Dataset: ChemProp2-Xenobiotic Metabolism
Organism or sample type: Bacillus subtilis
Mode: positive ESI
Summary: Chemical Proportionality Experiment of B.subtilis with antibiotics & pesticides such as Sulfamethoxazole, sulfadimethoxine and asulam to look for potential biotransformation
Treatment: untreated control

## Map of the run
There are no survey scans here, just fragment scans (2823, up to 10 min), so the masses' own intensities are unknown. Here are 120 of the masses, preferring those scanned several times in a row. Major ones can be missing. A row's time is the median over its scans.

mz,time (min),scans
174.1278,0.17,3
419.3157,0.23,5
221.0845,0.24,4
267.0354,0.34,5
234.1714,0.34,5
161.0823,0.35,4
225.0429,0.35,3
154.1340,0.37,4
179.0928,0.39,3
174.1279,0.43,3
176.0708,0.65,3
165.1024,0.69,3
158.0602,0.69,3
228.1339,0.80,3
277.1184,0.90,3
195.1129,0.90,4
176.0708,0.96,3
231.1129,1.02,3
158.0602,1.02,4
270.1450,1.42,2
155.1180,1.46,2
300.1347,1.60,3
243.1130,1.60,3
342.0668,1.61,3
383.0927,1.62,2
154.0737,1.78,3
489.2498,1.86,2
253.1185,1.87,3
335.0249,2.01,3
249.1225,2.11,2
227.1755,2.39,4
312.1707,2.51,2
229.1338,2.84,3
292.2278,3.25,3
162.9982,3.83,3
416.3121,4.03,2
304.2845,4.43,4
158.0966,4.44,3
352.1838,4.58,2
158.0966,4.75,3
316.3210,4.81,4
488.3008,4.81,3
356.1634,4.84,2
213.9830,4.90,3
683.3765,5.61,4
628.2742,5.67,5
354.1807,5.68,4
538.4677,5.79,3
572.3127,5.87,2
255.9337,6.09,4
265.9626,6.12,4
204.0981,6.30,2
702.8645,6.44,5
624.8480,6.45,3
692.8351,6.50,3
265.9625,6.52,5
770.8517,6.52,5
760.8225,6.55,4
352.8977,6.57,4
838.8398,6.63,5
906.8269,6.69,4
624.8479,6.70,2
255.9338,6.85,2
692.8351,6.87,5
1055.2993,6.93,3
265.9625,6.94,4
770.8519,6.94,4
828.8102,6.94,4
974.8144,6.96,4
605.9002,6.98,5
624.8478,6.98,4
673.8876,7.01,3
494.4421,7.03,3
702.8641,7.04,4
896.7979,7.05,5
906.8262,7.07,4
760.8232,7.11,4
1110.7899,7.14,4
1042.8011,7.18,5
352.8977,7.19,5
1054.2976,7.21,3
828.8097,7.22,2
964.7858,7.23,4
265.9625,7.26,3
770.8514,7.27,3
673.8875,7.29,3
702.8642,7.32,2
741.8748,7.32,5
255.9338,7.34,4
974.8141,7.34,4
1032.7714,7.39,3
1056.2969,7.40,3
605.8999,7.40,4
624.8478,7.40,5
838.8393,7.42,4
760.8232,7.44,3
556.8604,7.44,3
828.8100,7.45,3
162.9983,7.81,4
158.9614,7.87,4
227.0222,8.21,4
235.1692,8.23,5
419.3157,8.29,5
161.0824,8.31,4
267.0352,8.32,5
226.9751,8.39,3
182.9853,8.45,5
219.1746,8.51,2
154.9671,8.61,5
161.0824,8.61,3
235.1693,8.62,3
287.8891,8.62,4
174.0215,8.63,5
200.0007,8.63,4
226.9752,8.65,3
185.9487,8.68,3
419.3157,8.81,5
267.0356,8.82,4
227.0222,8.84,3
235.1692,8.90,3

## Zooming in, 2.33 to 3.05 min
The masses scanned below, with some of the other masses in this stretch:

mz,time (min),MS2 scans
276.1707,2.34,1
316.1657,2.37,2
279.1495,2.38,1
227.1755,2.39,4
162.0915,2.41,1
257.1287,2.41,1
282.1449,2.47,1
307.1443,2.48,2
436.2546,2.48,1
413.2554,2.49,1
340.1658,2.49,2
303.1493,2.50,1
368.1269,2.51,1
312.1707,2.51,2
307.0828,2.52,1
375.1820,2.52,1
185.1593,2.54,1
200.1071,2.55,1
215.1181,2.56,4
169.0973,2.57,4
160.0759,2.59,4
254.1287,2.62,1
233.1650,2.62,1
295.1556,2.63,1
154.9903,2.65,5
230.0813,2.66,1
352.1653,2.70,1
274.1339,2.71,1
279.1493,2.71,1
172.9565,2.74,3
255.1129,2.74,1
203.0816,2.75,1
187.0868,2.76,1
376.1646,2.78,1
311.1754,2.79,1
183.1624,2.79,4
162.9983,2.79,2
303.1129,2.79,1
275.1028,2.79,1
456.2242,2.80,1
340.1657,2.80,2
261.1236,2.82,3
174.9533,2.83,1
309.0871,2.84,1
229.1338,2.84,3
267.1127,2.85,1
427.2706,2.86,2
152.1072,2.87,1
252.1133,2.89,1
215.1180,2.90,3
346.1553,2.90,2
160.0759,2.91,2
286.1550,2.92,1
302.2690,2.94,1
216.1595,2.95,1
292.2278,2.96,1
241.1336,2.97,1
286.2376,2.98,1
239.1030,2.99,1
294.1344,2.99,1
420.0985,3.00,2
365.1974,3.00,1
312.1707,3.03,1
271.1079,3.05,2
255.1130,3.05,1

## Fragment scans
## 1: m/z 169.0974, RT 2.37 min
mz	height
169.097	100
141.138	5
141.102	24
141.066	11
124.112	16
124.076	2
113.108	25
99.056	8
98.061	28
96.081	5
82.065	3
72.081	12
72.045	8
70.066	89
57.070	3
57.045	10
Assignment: Tentatively Cyclo(-Ala-Pro), CC1N=C(O)C2CCCN2C1=O (C8H12N2O2, [M+H]+).
Chance of each structure for C8H12N2O2 [M+H]+: Cyclo(-Ala-Pro), CC1N=C(O)C2CCCN2C1=O (0.64); 3-methyl-6-propan-2-ylidenepiperazine-2,5-dione, CC(C)=C1NC(=O)C(C)NC1=O (0.03); other (0.33)
Assigned peaks: 169.097 = C8H13N2O2+ precursor; 141.102 = C7H13N2O+ loss of CO; 141.066 = C6H9N2O2+ loss of C2H4; 113.108 = C6H13N2+ loss of C2O2; 99.056 = C4H7N2O+ loss of C4H6O; 98.061 = C5H8NO+ loss of C3H5NO; 96.081 = C6H10N+ loss of C2H3NO2; 72.081 = C4H10N+ loss of C4H3NO2; 72.045 = C3H6NO+ loss of C5H7NO; 70.066 = C4H8N+ loss of C4H5NO2; 57.045 = C2H5N2+

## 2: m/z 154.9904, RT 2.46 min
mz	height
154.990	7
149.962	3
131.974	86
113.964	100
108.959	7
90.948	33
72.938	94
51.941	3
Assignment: Likely inorganic or metal-containing ion.

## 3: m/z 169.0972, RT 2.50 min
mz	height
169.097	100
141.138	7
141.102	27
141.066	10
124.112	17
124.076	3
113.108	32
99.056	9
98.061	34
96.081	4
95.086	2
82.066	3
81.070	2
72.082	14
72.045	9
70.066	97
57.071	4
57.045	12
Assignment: Tentatively Cyclo(-Ala-Pro), CC1N=C(O)C2CCCN2C1=O (C8H12N2O2, [M+H]+).
Chance of each structure for C8H12N2O2 [M+H]+: Cyclo(-Ala-Pro), CC1N=C(O)C2CCCN2C1=O (0.64); 3-methyl-6-propan-2-ylidenepiperazine-2,5-dione, CC(C)=C1NC(=O)C(C)NC1=O (0.03); other (0.33)
Assigned peaks: 169.097 = C8H13N2O2+ precursor; 141.102 = C7H13N2O+ loss of CO; 141.066 = C6H9N2O2+ loss of C2H4; 113.108 = C6H13N2+ loss of C2O2; 99.056 = C4H7N2O+ loss of C4H6O; 98.061 = C5H8NO+ loss of C3H5NO; 96.081 = C6H10N+ loss of C2H3NO2; 72.082 = C4H10N+ loss of C4H3NO2; 72.045 = C3H6NO+ loss of C5H7NO; 70.066 = C4H8N+ loss of C4H5NO2; 57.045 = C2H5N2+

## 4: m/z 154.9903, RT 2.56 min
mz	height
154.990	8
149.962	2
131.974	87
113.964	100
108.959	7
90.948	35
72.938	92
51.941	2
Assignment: Likely inorganic or metal-containing ion.

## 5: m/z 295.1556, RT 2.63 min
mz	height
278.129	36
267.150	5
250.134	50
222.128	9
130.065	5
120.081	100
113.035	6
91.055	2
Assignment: C17H19N4O+ fits the precursor's mass; [M+H]+ of C17H18N4O. Structure not assigned.
Assigned peaks: 278.129 = C17H16N3O+ loss of NH3; 250.134 = C16H16N3+ loss of CH3NO; 222.128 = C16H16N+ loss of CH3N3O; 130.065 = C9H8N+; 120.081 = C8H10N+

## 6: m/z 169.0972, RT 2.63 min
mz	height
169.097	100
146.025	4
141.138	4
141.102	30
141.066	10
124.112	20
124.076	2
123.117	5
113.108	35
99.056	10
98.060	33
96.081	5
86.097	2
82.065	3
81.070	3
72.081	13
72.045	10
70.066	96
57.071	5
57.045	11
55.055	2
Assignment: Tentatively Cyclo(-Ala-Pro), CC1N=C(O)C2CCCN2C1=O (C8H12N2O2, [M+H]+).
Chance of each structure for C8H12N2O2 [M+H]+: Cyclo(-Ala-Pro), CC1N=C(O)C2CCCN2C1=O (0.64); 3-methyl-6-propan-2-ylidenepiperazine-2,5-dione, CC(C)=C1NC(=O)C(C)NC1=O (0.03); other (0.33)
Assigned peaks: 169.097 = C8H13N2O2+ precursor; 141.102 = C7H13N2O+ loss of CO; 141.066 = C6H9N2O2+ loss of C2H4; 113.108 = C6H13N2+ loss of C2O2; 99.056 = C4H7N2O+ loss of C4H6O; 98.060 = C5H8NO+ loss of C3H5NO; 96.081 = C6H10N+ loss of C2H3NO2; 72.081 = C4H10N+ loss of C4H3NO2; 72.045 = C3H6NO+ loss of C5H7NO; 70.066 = C4H8N+ loss of C4H5NO2; 57.071 = C4H9+; 57.045 = C2H5N2+

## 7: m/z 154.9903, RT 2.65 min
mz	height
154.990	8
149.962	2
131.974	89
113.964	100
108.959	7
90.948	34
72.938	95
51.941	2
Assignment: Likely inorganic or metal-containing ion.

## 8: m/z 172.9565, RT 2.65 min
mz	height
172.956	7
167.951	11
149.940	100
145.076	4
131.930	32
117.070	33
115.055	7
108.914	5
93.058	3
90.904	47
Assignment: Likely inorganic or metal-containing ion.

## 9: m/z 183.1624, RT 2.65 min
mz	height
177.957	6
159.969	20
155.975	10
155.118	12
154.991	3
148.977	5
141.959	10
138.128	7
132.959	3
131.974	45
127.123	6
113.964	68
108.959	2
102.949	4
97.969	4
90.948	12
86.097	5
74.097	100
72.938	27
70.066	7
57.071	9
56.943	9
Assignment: Small ions: 138.128 C9H16N+, 127.123 C7H15N2+. Formula: undetermined. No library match.

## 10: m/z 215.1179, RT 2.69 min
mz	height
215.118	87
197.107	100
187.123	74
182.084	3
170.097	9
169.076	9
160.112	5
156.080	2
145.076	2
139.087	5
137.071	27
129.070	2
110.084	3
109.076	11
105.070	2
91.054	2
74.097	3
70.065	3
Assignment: Ion formula C13H15N2O+; adduct and structure open.
Assigned peaks: 215.118 = C13H15N2O+ precursor; 197.107 = C13H13N2+ loss of H2O; 187.123 = C12H15N2+ loss of CO; 170.097 = C12H12N+ loss of CH3NO; 169.076 = C11H9N2+ loss of C2H6O; 160.112 = C11H14N+ loss of C2HNO; 139.087 = C7H11N2O+ loss of C6H4; 137.071 = C7H9N2O+ loss of C6H6; 109.076 = C6H9N2+

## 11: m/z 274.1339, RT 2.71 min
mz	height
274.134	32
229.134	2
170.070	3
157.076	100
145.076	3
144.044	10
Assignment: Best ion formula, uncertain: C18H16N3+.
Assigned peaks: 274.134 = C18H16N3+ precursor; 157.076 = C10H9N2+

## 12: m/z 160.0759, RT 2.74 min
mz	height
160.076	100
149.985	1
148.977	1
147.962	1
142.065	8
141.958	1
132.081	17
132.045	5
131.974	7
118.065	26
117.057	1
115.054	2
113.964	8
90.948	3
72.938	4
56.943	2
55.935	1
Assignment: C10H10NO+; most likely C10H9NO as [M+H]+. No structure assigned.
Chance of each structure for C10H9NO [M+H]+: 3-Acetylindole, CC(=O)c1c[nH]c2ccccc12 (0.15); Indole-3-acetaldehyde, O=CCc1c[nH]c2ccccc12 (0.07); other (0.78)
Assigned peaks: 160.076 = C10H10NO+ precursor; 142.065 = C10H8N+ loss of H2O; 132.081 = C9H10N+ loss of CO; 132.045 = C8H6NO+ loss of C2H4; 118.065 = C8H8N+ loss of C2H2O; 115.054 = C9H7+ loss of CH3NO

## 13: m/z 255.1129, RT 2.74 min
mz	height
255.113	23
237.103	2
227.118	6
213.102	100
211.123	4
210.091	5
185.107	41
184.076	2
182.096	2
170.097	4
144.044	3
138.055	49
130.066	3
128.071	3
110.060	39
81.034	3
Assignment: Ion formula C15H15N2O2+; adduct and structure open.
Chance of each structure for C15H14N2O2 [M+H]+: 3-[2-(1H-indol-3-yl)-2-oxoethylidene]piperidin-2-one, O=C1NCCCC1=CC(=O)c1c[nH]c2ccccc12 (0.25); other (0.75)
Assigned peaks: 255.113 = C15H15N2O2+ precursor; 227.118 = C14H15N2O+ loss of CO; 213.102 = C13H13N2O+ loss of C2H2O; 185.107 = C12H13N2+ loss of C3H2O2; 138.055 = C7H8NO2+; 110.060 = C6H8NO+

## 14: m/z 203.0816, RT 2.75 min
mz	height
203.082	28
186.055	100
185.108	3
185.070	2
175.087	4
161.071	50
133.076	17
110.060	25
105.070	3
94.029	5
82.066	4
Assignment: Best ion formula, uncertain: C11H11N2O2+.
Assigned peaks: 203.082 = C11H11N2O2+ precursor; 186.055 = C11H8NO2+ loss of NH3; 175.087 = C10H11N2O+ loss of CO; 161.071 = C9H9N2O+ loss of C2H2O; 133.076 = C8H9N2+ loss of C3H2O2; 110.060 = C6H8NO+ loss of C5H3NO; 94.029 = C5H4NO+

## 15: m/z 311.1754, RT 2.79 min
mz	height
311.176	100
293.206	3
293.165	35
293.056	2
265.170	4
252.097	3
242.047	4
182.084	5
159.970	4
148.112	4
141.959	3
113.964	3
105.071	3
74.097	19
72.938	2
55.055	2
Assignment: Ion formula C19H23N2O2+; adduct and structure open.
Assigned peaks: 311.176 = C19H23N2O2+ precursor; 293.165 = C19H21N2O+ loss of H2O; 265.170 = C18H21N2+ loss of CH2O2; 182.084 = C12H10N2+•; 148.112 = C10H14N+; 105.071 = C8H9+; 74.097 = C4H12N+; 55.055 = C4H7+

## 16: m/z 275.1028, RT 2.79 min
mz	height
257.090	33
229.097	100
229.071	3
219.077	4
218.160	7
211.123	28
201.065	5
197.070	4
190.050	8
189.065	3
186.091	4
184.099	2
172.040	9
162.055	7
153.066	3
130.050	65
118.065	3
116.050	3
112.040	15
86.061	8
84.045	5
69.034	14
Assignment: C14H15N2O4+; most likely C14H14N2O4 as [M+H]+. No structure assigned.
Assigned peaks: 229.097 = C13H13N2O2+ loss of CH2O2; 190.050 = C10H8NO3+ loss of C4H7NO; 172.040 = C10H6NO2+; 162.055 = C9H8NO2+; 130.050 = C5H8NO3+; 112.040 = C5H6NO2+; 86.061 = C4H8NO+; 84.045 = C4H6NO+; 69.034 = C4H5O+

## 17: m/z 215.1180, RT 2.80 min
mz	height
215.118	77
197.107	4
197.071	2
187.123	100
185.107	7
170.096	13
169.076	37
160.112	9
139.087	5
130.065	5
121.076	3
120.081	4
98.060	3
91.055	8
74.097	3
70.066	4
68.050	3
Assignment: Ion formula C13H15N2O+; adduct and structure open.
Assigned peaks: 215.118 = C13H15N2O+ precursor; 197.107 = C13H13N2+ loss of H2O; 187.123 = C12H15N2+ loss of CO; 185.107 = C12H13N2+ loss of CH2O; 170.096 = C12H12N+ loss of CH3NO; 169.076 = C11H9N2+ loss of C2H6O; 160.112 = C11H14N+ loss of C2HNO; 139.087 = C7H11N2O+ loss of C6H4; 130.065 = C9H8N+ loss of C4H7NO; 91.055 = C7H7+; 70.066 = C4H8N+

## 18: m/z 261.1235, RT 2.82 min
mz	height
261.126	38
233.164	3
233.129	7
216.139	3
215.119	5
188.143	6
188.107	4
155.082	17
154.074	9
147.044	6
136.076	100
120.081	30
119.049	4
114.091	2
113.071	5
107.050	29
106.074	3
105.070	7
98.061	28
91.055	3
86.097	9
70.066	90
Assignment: [M+H]+ of cyclo(tyrosyl-prolyl) (C14H16N2O3); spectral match. C1CC2C(O)=NC(Cc3ccc(O)cc3)C(=O)N2C1 Regioisomers cannot be ruled out by MS2. Class: Organic acids and derivatives / Carboxylic acids and derivatives.
Assigned peaks: 261.126 = C14H17N2O3+ precursor; 233.129 = C13H17N2O2+ loss of CO; 188.107 = C12H14NO+ loss of C2H3NO2; 155.082 = C7H11N2O2+ (piece *C1N=C(O)C2CCCN2C1=O); 147.044 = C9H7O2+; 136.076 = C8H10NO+ tyrosine immonium; 119.049 = C8H7O+; 113.071 = C5H9N2O+; 107.050 = C7H7O+ hydroxybenzyl; 98.061 = C5H8NO+; 70.066 = C4H8N+ pyrrolinium (proline/pyrrolidine immonium)

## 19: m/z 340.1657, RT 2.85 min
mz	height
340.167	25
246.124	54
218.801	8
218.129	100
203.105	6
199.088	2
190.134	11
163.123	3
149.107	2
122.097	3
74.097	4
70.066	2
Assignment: Best ion formula, uncertain: C19H22N3O3+.
Assigned peaks: 340.167 = C19H22N3O3+ precursor; 246.124 = C13H16N3O2+ loss of C6H6O; 218.129 = C12H16N3O+; 190.134 = C11H16N3+

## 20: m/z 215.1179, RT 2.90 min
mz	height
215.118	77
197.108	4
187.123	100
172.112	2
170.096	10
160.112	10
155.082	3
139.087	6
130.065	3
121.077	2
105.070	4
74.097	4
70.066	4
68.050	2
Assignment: Ion formula C13H15N2O+; adduct and structure open.
Assigned peaks: 215.118 = C13H15N2O+ precursor; 187.123 = C12H15N2+ loss of CO; 170.096 = C12H12N+ loss of CH3NO; 160.112 = C11H14N+ loss of C2HNO; 139.087 = C7H11N2O+ loss of C6H4

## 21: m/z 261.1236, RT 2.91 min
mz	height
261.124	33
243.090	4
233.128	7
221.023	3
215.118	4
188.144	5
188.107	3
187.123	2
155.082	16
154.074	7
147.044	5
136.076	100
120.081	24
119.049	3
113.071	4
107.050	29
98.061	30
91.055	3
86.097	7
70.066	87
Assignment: cyclo(tyrosyl-prolyl), C14H16N2O3, [M+H]+, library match (level 2). SMILES O=C1C(Cc2ccc(O)cc2)N=C(O)C2CCCN12. (Organic acids and derivatives > Carboxylic acids and derivatives).
Assigned peaks: 261.124 = C14H17N2O3+ precursor; 233.128 = C13H17N2O2+ loss of CO; 188.107 = C12H14NO+ loss of C2H3NO2; 155.082 = C7H11N2O2+ (piece *C1N=C(O)C2CCCN2C1=O); 147.044 = C9H7O2+; 136.076 = C8H10NO+ tyrosine immonium; 119.049 = C8H7O+; 113.071 = C5H9N2O+; 107.050 = C7H7O+ hydroxybenzyl; 98.061 = C5H8NO+; 70.066 = C4H8N+ pyrrolinium (proline/pyrrolidine immonium)

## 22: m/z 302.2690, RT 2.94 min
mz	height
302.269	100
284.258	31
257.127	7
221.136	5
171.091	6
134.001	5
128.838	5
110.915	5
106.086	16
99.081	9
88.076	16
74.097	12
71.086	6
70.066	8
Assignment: C17H36NO3+; most likely C17H35NO3 as [M+H]+. No structure assigned.
Chance of each structure for C17H35NO3 [M+H]+: N,N-bis(2-hydroxyethyl)tridecanamide, CCCCCCCCCCCCC(=O)N(CCO)CCO (0.30); other (0.70)
Assigned peaks: 302.269 = C17H36NO3+ precursor; 284.258 = C17H34NO2+ loss of H2O; 106.086 = C4H12NO2+; 99.081 = C6H11O+; 88.076 = C4H10NO+; 74.097 = C4H12N+; 71.086 = C5H11+; 70.066 = C4H8N+

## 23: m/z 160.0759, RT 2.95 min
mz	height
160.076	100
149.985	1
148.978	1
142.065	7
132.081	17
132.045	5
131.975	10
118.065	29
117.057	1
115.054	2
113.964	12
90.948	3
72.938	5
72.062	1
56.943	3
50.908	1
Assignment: C10H10NO+; most likely C10H9NO as [M+H]+. No structure assigned. Likely class: Indoles and derivatives.
Chance of each structure for C10H9NO [M+H]+: 3-Acetylindole, CC(=O)c1c[nH]c2ccccc12 (0.15); Indole-3-acetaldehyde, O=CCc1c[nH]c2ccccc12 (0.07); other (0.78)
Assigned peaks: 160.076 = C10H10NO+ precursor; 142.065 = C10H8N+ loss of H2O; 132.081 = C9H10N+ loss of CO; 132.045 = C8H6NO+ loss of C2H4; 118.065 = C8H8N+ loss of C2H2O; 115.054 = C9H7+ loss of CH3NO

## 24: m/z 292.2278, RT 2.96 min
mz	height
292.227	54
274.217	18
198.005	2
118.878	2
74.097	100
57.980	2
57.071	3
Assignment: Ion formula C18H30NO2+; adduct and structure open.
Assigned peaks: 292.227 = C18H30NO2+ precursor; 274.217 = C18H28NO+ loss of H2O; 74.097 = C4H12N+

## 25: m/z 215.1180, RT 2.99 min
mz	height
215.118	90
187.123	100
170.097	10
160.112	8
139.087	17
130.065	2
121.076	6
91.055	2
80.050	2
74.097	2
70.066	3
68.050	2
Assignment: Ion formula C13H15N2O+; adduct and structure open.
Assigned peaks: 215.118 = C13H15N2O+ precursor; 187.123 = C12H15N2+ loss of CO; 170.097 = C12H12N+ loss of CH3NO; 160.112 = C11H14N+ loss of C2HNO; 139.087 = C7H11N2O+ loss of C6H4; 121.076 = C7H9N2+ loss of C6H6O

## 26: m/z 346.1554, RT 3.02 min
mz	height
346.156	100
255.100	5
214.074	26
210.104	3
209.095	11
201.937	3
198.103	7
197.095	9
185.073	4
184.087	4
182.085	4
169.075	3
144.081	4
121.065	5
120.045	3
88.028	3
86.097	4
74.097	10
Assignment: Best ion formula, uncertain: C21H20N3O2+.
Assigned peaks: 346.156 = C21H20N3O2+ precursor; 255.100 = C14H13N3O2+•; 214.074 = C12H10N2O2+•; 209.095 = C13H11N3+•; 198.103 = C12H12N3+; 197.095 = C12H11N3+•; 184.087 = C11H10N3+; 169.075 = C11H9N2+; 144.081 = C10H10N+; 121.065 = C8H9O+; 120.045 = C7H6NO+; 86.097 = C5H12N+

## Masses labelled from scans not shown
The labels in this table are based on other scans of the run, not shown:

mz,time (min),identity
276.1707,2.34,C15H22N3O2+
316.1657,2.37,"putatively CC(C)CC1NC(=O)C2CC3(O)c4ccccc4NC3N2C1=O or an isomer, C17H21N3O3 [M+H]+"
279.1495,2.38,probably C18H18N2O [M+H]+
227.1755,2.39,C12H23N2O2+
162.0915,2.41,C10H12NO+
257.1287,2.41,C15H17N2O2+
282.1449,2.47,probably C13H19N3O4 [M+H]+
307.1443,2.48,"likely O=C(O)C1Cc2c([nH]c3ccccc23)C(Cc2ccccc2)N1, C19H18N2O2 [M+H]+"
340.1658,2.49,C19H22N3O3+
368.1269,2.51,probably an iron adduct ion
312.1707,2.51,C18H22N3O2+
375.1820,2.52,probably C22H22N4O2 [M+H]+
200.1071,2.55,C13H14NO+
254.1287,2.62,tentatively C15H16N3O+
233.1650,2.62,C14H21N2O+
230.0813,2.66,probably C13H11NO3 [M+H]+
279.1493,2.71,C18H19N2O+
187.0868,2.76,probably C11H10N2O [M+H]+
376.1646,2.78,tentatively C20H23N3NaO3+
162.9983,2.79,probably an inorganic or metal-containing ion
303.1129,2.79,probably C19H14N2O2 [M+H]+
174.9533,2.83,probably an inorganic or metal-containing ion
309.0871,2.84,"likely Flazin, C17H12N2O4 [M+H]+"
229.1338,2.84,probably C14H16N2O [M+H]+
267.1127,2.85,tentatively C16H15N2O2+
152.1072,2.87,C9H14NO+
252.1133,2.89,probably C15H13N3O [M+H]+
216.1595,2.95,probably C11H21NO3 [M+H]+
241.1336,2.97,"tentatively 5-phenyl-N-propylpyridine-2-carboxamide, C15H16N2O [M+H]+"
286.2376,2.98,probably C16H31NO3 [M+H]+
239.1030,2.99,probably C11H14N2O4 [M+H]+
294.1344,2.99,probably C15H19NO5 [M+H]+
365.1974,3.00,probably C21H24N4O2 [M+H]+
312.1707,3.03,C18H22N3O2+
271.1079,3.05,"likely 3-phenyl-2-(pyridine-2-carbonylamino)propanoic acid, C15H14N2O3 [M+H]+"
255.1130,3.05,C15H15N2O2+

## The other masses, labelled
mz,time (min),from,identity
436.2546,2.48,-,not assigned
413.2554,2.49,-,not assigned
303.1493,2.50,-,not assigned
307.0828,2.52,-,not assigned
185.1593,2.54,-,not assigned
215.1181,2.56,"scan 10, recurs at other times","C13H15N2O+ (perhaps background, or a peak's tail)"
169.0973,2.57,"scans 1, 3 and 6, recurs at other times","tentatively Cyclo(-Ala-Pro), C8H12N2O2 [M+H]+ (perhaps background, or a peak's tail)"
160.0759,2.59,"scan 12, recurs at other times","probably C10H9NO [M+H]+ (perhaps background, or a peak's tail)"
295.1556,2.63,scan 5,probably C17H18N4O [M+H]+
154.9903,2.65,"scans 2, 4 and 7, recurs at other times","probably an inorganic or metal-containing ion (perhaps background, or a peak's tail)"
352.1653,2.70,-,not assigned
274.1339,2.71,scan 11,tentatively C18H16N3+
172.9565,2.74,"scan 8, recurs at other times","probably an inorganic or metal-containing ion (perhaps background, or a peak's tail)"
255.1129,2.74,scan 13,C15H15N2O2+
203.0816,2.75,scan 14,tentatively C11H11N2O2+
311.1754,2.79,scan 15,C19H23N2O2+
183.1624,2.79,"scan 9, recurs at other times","not assigned (perhaps background, or a peak's tail)"
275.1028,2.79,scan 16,probably C14H14N2O4 [M+H]+
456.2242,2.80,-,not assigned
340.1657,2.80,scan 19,tentatively C19H22N3O3+
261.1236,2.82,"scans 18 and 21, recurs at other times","putatively cyclo(tyrosyl-prolyl), C14H16N2O3 [M+H]+ (perhaps background, or a peak's tail)"
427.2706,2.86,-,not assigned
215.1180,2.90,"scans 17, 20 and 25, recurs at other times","C13H15N2O+ (perhaps background, or a peak's tail)"
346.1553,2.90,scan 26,tentatively C21H20N3O2+
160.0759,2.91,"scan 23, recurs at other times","probably C10H9NO [M+H]+ (perhaps background, or a peak's tail)"
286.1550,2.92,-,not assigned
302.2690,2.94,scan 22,probably C17H35NO3 [M+H]+
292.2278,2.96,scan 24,C18H30NO2+
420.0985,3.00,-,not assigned